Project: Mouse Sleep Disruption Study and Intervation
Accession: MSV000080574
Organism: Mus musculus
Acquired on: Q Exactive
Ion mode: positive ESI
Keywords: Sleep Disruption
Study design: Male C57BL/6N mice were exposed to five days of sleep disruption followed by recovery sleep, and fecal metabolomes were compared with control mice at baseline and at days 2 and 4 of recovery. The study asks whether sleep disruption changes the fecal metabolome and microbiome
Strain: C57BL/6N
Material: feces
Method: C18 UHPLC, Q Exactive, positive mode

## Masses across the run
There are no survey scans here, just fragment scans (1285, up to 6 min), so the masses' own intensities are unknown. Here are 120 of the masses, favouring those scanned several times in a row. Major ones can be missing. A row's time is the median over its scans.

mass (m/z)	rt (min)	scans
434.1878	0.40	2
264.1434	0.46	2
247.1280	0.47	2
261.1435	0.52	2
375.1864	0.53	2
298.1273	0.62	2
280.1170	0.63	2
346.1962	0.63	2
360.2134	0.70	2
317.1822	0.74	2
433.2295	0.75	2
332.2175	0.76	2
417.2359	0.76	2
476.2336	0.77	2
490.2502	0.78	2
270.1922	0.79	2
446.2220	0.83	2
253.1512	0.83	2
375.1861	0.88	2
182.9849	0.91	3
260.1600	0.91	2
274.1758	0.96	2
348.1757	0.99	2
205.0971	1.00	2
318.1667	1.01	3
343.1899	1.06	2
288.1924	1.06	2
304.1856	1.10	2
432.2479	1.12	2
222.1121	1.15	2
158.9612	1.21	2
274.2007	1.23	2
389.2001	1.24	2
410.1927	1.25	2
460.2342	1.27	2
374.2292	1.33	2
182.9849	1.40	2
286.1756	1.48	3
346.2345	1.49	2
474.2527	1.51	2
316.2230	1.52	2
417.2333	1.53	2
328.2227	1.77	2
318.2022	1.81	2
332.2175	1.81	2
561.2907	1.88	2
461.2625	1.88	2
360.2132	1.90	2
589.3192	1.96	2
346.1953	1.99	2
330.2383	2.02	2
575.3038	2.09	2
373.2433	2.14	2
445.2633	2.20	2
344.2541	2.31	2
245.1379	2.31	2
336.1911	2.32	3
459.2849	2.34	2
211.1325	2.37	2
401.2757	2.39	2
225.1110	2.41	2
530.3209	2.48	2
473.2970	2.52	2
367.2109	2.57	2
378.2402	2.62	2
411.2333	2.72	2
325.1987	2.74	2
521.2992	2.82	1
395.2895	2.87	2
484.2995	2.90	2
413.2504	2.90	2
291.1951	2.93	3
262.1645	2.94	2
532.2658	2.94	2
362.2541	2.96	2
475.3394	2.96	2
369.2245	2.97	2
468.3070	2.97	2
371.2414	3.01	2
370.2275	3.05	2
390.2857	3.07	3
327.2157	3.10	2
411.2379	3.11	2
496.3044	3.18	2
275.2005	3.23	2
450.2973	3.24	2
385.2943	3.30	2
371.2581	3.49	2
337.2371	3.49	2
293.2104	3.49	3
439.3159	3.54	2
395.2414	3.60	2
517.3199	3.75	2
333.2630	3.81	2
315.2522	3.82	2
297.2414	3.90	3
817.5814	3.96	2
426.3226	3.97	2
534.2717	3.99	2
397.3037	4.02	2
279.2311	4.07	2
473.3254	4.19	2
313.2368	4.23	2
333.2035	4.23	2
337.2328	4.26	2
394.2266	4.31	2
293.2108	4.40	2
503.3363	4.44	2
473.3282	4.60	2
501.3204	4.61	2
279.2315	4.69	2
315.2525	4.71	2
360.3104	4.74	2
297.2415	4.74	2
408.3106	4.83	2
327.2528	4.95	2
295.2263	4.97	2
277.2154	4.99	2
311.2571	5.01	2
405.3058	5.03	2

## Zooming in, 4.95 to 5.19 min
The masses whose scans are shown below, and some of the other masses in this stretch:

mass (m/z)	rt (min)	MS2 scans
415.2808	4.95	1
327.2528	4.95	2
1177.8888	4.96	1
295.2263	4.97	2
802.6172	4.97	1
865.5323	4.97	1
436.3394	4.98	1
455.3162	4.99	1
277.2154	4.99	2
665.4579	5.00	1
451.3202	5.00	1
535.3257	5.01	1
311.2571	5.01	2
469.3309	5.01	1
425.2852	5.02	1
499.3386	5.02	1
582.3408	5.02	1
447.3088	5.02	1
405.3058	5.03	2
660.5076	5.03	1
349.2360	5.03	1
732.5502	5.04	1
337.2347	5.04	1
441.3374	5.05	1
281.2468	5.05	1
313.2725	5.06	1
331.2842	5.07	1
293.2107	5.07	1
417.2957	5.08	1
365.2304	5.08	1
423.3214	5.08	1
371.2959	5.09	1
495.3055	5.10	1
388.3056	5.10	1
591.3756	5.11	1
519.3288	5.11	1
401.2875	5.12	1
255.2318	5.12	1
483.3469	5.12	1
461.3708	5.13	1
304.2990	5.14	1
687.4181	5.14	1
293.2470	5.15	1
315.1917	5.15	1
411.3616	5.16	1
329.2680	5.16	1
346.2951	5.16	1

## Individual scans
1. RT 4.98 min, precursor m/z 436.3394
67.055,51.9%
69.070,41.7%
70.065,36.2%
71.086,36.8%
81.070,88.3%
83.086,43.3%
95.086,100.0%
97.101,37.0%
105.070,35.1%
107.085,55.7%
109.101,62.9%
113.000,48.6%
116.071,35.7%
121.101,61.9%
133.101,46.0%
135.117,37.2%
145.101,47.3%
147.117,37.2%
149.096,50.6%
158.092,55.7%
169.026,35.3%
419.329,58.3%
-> The ion is C26H46NO4+. A better scan would help confirm this.

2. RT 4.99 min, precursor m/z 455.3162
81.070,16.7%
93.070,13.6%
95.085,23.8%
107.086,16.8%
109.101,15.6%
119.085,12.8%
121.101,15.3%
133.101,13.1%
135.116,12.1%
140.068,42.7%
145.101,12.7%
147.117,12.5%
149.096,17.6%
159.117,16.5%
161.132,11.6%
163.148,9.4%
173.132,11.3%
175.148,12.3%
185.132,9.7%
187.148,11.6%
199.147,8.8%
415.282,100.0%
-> The ion is C29H43O4+. A better scan would help confirm this.

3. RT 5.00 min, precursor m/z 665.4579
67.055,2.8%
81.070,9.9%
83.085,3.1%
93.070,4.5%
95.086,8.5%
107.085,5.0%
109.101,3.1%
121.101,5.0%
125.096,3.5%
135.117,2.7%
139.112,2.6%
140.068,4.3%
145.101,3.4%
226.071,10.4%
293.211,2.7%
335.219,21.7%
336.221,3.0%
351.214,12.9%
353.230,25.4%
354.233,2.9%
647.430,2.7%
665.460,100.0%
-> Likely formula C36H66O9 ([M+Na]+, ion C36H66NaO9+). A better scan would help confirm this.

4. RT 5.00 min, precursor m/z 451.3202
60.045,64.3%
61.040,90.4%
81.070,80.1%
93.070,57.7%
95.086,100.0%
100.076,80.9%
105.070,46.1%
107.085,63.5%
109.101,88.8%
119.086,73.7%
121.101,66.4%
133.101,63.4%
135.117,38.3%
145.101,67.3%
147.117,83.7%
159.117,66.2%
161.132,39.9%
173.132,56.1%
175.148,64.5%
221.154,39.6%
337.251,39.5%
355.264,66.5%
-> Assigned product ions: 147.117 C11H15+, 109.101 C8H13+, 95.086 C7H11+, 81.070 C6H9+. Tentative composition C30H43O3+.

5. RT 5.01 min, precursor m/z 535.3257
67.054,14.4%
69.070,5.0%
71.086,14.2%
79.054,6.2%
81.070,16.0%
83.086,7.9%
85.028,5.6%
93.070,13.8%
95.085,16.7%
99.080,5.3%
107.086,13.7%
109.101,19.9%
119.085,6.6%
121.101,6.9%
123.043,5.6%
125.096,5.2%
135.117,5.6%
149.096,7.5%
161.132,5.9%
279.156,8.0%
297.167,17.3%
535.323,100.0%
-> Fragments with one fitting formula: 109.101 C8H13+, 95.085 C7H11+, 81.070 C6H9+, 71.086 C5H11+, 67.054 C5H7+.

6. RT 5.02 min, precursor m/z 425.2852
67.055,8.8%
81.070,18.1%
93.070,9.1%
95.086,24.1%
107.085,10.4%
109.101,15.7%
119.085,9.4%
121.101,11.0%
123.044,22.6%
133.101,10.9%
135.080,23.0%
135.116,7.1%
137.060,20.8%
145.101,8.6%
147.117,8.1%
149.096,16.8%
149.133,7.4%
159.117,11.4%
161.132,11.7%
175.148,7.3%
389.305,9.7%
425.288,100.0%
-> Fragments with one fitting formula: 161.132 C12H17+, 159.117 C12H15+, 109.101 C8H13+, 95.086 C7H11+, 81.070 C6H9+.

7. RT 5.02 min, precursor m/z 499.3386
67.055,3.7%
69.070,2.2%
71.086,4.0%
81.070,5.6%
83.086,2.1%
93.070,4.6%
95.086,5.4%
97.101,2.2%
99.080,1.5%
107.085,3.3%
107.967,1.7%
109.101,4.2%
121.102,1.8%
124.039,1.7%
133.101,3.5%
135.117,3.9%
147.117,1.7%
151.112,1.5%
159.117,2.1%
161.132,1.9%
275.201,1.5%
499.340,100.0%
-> Fragments with one fitting formula: 109.101 C8H13+, 95.086 C7H11+, 93.070 C7H9+, 81.070 C6H9+, 71.086 C5H11+. Tentative formulas, best first: C26H47N2O7+, score 0.11.

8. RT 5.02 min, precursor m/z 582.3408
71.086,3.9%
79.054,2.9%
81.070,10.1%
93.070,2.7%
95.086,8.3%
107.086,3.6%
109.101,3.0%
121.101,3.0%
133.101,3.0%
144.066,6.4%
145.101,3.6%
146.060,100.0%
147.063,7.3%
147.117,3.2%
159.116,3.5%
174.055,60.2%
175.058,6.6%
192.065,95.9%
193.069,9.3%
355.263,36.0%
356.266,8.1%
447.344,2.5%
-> Likely formula C34H47NO7 ([M+H]+, ion C34H48NO7+). A better scan would help confirm this.
Possible structures for C34H47NO7 [M+H]+ (probability): CC(CCC(=O)O)C1CCC2C3C(O)CC4CC(OC(=O)CC5C(=O)Nc6ccccc65)CCC4(C)C3CC(O)C12C (in silico), p=15%; something else, p=85%

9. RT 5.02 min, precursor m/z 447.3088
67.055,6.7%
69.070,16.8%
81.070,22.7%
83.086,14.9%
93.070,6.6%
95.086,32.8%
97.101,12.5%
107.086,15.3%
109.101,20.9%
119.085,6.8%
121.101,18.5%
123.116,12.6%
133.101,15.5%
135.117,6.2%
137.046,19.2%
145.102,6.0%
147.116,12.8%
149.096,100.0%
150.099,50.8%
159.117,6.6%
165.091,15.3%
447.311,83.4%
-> Tentative composition C25H44NaO5+. Another ion of the same compound would help confirm this.

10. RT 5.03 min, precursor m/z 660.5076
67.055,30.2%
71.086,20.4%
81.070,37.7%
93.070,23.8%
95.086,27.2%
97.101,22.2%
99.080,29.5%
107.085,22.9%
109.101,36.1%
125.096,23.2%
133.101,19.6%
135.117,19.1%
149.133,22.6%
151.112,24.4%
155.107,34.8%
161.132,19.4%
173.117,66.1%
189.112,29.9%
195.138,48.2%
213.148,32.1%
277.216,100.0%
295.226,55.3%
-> Appears at about the same time as scan 3, and together they fit one molecule, C36H66O9, as [M+Na]+ there and [M+NH4]+ here. The ion is then C36H70NO9+.

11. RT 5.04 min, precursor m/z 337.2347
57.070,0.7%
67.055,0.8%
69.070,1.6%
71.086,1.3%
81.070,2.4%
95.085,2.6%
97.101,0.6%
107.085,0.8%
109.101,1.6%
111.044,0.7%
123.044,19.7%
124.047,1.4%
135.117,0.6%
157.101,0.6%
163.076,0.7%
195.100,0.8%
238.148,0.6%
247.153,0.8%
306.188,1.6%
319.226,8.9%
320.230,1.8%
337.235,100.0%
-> Tentative formulas, best first: C20H33O4+, score 0.77; C18H34NaO4+, score 0.19. Assuming C20H33O4+: peaks explained: 319.226 C20H31O3+, 123.044 C7H7O2+.

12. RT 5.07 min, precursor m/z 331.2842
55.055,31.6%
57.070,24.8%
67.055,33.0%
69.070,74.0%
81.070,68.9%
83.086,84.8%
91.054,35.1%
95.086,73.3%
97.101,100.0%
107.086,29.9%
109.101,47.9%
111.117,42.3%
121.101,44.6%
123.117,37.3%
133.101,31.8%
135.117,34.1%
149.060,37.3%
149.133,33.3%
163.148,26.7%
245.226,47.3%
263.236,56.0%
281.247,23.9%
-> Likely formula C19H38O4 ([M+H]+, ion C19H39O4+).
Possible structures for C19H38O4 [M+H]+ (probability): methyl 9,18-dihydroxyoctadecanoate, COC(=O)CCCCCCCC(O)CCCCCCCCCO, p=18%; methyl 10,18-dihydroxyoctadecanoate, COC(=O)CCCCCCCCC(O)CCCCCCCCO, p=16%; methyl 9,10-dihydroxyoctadecanoate, CCCCCCCCC(O)C(O)CCCCCCCC(=O)OC, p=4%; something else, p=62%

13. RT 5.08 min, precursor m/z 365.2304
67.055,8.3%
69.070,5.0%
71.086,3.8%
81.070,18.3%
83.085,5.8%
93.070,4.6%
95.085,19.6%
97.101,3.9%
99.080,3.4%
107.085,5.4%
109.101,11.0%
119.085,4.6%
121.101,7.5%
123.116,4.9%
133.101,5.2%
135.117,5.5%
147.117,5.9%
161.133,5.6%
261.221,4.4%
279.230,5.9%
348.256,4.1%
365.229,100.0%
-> Mass differences fit C3H2O3 to 279.230. Tentative composition C19H34NaO5+. Another ion of the same compound would help confirm this.

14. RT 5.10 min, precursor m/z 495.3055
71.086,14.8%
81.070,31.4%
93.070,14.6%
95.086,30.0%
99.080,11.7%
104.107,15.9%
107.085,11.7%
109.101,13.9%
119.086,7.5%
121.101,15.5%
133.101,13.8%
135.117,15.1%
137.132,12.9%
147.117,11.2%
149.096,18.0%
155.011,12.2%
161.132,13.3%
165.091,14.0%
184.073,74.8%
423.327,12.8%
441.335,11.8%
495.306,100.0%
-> Fragments with one fitting formula: 135.117 C10H15+, 121.101 C9H13+, 104.107 C5H14NO+, 95.086 C7H11+, 81.070 C6H9+. Tentative formulas, best first: C26H43N2O7+, score 0.24.

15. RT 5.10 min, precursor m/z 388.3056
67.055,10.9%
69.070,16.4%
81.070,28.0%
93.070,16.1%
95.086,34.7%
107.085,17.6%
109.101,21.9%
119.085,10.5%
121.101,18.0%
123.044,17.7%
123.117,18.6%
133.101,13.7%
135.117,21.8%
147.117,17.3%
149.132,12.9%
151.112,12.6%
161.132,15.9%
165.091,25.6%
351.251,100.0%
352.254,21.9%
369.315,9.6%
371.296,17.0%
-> Tentative composition C21H42NO5+. Another ion of the same compound would help confirm this.

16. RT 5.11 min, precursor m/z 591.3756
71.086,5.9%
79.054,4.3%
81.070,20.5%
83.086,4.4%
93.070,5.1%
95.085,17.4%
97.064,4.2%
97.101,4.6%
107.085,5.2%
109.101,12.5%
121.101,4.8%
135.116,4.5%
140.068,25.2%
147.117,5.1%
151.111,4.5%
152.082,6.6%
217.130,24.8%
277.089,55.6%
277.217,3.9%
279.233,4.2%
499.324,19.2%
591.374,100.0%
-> Fragments with one fitting formula: 109.101 C8H13+, 107.085 C8H11+, 95.085 C7H11+, 81.070 C6H9+, 71.086 C5H11+.

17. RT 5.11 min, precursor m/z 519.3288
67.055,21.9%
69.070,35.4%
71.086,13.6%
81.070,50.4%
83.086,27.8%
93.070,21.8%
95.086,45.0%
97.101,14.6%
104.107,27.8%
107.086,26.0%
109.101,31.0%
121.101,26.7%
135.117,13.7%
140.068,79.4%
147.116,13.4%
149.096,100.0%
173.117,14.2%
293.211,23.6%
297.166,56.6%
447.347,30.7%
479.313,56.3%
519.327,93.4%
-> Fragments with one fitting formula: 149.096 C10H13O+, 109.101 C8H13+, 95.086 C7H11+, 81.070 C6H9+, 69.070 C5H9+.

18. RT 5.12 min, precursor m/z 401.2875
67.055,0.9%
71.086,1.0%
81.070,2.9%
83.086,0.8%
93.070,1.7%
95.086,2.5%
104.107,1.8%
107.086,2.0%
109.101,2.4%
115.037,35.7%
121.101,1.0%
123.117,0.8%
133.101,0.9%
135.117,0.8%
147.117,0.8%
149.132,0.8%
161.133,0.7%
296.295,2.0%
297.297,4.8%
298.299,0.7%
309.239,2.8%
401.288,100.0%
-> Fragment formulas: 115.037 C3H8NaO3+, 81.070 C6H9+. Likely formula C20H42O6 ([M+Na]+, ion C20H42NaO6+).

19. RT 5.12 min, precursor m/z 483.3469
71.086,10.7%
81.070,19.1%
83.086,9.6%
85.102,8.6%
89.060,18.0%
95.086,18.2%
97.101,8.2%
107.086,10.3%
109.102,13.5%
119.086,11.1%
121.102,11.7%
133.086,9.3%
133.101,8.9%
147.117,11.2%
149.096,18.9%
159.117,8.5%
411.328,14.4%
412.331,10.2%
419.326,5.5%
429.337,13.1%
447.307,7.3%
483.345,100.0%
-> Fragments with one fitting formula: 121.102 C9H13+, 109.102 C8H13+, 95.086 C7H11+, 89.060 C4H9O2+, 81.070 C6H9+. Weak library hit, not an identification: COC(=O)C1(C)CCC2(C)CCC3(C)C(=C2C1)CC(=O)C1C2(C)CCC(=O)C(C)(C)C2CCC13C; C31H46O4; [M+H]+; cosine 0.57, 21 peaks.

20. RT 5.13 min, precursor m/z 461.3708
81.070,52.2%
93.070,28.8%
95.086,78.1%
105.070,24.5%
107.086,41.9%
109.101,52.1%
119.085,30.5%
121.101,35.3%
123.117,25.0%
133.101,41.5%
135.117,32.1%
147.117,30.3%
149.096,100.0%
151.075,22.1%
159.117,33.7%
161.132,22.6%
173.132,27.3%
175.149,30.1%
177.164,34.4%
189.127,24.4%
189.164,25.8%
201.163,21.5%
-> Fragments with one fitting formula: 133.101 C10H13+, 109.101 C8H13+, 107.086 C8H11+, 95.086 C7H11+, 81.070 C6H9+. Tentative formulas, best first: C28H49N2O3+, score 0.24.

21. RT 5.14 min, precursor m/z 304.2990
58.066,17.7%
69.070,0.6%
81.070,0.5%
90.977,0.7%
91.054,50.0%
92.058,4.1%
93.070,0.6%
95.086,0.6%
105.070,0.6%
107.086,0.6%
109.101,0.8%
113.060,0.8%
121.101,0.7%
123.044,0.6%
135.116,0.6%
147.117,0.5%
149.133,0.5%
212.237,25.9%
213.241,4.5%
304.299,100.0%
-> Fragment formulas: 212.237 C14H30N+, 91.054 C7H7+. Likely Benzododecinium, CCCCCCCCCCCC[N+](C)(C)Cc1ccccc1 or a close isomer (C21H38N, [M]+).

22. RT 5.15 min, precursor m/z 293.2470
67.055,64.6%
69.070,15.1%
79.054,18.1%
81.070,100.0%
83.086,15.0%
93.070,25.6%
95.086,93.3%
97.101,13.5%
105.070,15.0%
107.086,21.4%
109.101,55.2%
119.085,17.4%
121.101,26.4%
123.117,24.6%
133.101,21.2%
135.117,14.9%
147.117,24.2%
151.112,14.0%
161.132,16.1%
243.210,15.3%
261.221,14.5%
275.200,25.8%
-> Mass differences fit CH4O to 261.221. Peaks explained: 109.101 C8H13+, 95.086 C7H11+, 81.070 C6H9+, 67.055 C5H7+. Tentatively the lipid FA 18:3 methyl ester (C19H32O2, [M+H]+).

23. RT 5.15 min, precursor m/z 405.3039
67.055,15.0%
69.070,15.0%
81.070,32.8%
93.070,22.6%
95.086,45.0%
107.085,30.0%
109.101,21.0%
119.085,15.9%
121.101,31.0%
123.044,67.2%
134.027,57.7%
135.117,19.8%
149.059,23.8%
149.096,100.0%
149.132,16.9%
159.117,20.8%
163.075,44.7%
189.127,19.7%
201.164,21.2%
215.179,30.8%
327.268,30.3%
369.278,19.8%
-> Fragments with one fitting formula: 121.101 C9H13+, 107.085 C8H11+, 95.086 C7H11+, 93.070 C7H9+, 81.070 C6H9+.

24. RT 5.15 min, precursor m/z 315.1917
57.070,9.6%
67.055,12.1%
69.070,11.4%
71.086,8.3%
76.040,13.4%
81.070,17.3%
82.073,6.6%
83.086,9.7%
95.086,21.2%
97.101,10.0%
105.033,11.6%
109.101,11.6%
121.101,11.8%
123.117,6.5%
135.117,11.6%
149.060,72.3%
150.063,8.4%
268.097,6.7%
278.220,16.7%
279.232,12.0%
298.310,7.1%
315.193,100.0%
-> Tentative composition C18H28NaO3+. A better scan would help confirm this.

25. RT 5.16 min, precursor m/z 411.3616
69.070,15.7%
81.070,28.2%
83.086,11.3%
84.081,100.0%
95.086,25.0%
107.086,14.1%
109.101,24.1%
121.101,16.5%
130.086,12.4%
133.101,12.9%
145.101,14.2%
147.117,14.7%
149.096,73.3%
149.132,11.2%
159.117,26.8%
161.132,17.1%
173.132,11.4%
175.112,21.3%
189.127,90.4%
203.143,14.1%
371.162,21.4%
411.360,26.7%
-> Fragments with one fitting formula: 159.117 C12H15+, 109.101 C8H13+, 95.086 C7H11+, 84.081 C5H10N+, 81.070 C6H9+.

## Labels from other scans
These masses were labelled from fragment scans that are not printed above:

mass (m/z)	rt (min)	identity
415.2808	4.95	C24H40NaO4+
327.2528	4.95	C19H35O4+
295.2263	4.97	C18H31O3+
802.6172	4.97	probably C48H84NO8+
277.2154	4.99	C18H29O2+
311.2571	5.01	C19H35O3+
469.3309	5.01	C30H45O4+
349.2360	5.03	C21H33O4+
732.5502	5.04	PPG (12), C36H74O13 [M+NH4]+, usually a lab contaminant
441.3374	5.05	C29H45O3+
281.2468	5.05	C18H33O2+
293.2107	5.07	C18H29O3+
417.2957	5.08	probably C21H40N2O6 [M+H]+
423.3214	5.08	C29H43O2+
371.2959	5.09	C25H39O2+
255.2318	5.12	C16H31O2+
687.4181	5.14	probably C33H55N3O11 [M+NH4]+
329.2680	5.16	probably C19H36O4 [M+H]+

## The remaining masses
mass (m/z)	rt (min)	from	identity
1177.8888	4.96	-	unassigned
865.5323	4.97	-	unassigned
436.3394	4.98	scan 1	probably C26H46NO4+
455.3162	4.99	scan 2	probably C29H43O4+
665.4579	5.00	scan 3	probably C36H66O9 [M+Na]+
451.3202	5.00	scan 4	tentatively C30H43O3+
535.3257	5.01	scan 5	unassigned
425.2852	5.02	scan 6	unassigned
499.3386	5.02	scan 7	unassigned
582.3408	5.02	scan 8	probably C34H47NO7 [M+H]+
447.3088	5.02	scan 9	tentatively C25H44NaO5+
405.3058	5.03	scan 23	unassigned
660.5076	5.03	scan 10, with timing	probably [M+NH4]+ of the molecule that gives 665.4579 (C36H66O9)
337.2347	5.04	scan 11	unassigned
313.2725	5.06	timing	probably [M+H-H2O]+ of the molecule that gives 331.2842 (C19H38O4)
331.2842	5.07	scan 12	probably C19H38O4 [M+H]+
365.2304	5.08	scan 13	tentatively C19H34NaO5+
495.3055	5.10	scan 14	unassigned
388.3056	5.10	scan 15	tentatively C21H42NO5+
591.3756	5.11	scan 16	unassigned
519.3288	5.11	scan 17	unassigned
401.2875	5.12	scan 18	probably C20H42O6 [M+Na]+
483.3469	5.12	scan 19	unassigned
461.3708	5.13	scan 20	unassigned
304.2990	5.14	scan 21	likely Benzododecinium or an isomer, C21H38N [M]+, usually a lab contaminant
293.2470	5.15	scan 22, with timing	tentatively FA 18:3 methyl ester, C19H32O2 [M+H]+, though it may just be [M+H-2H2O]+ of the molecule that gives 329.2680 (C19H36O4)
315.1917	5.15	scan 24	tentatively C18H28NaO3+
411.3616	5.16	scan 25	unassigned
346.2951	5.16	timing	probably [M+NH4]+ of the molecule that gives 329.2680 (C19H36O4)

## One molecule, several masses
- At 5.00 min, 2 masses probably come from one molecule, C36H66O9: 665.4579 [M+Na]+ and 660.5076 [M+NH4]+.
- At 5.07 min, 2 masses probably come from one molecule, C19H38O4: 331.2842 [M+H]+ and 313.2725 [M+H-H2O]+.
- At 5.16 min, 2 masses probably come from one molecule, C19H36O4: 329.2680 [M+H]+ and 346.2951 [M+NH4]+.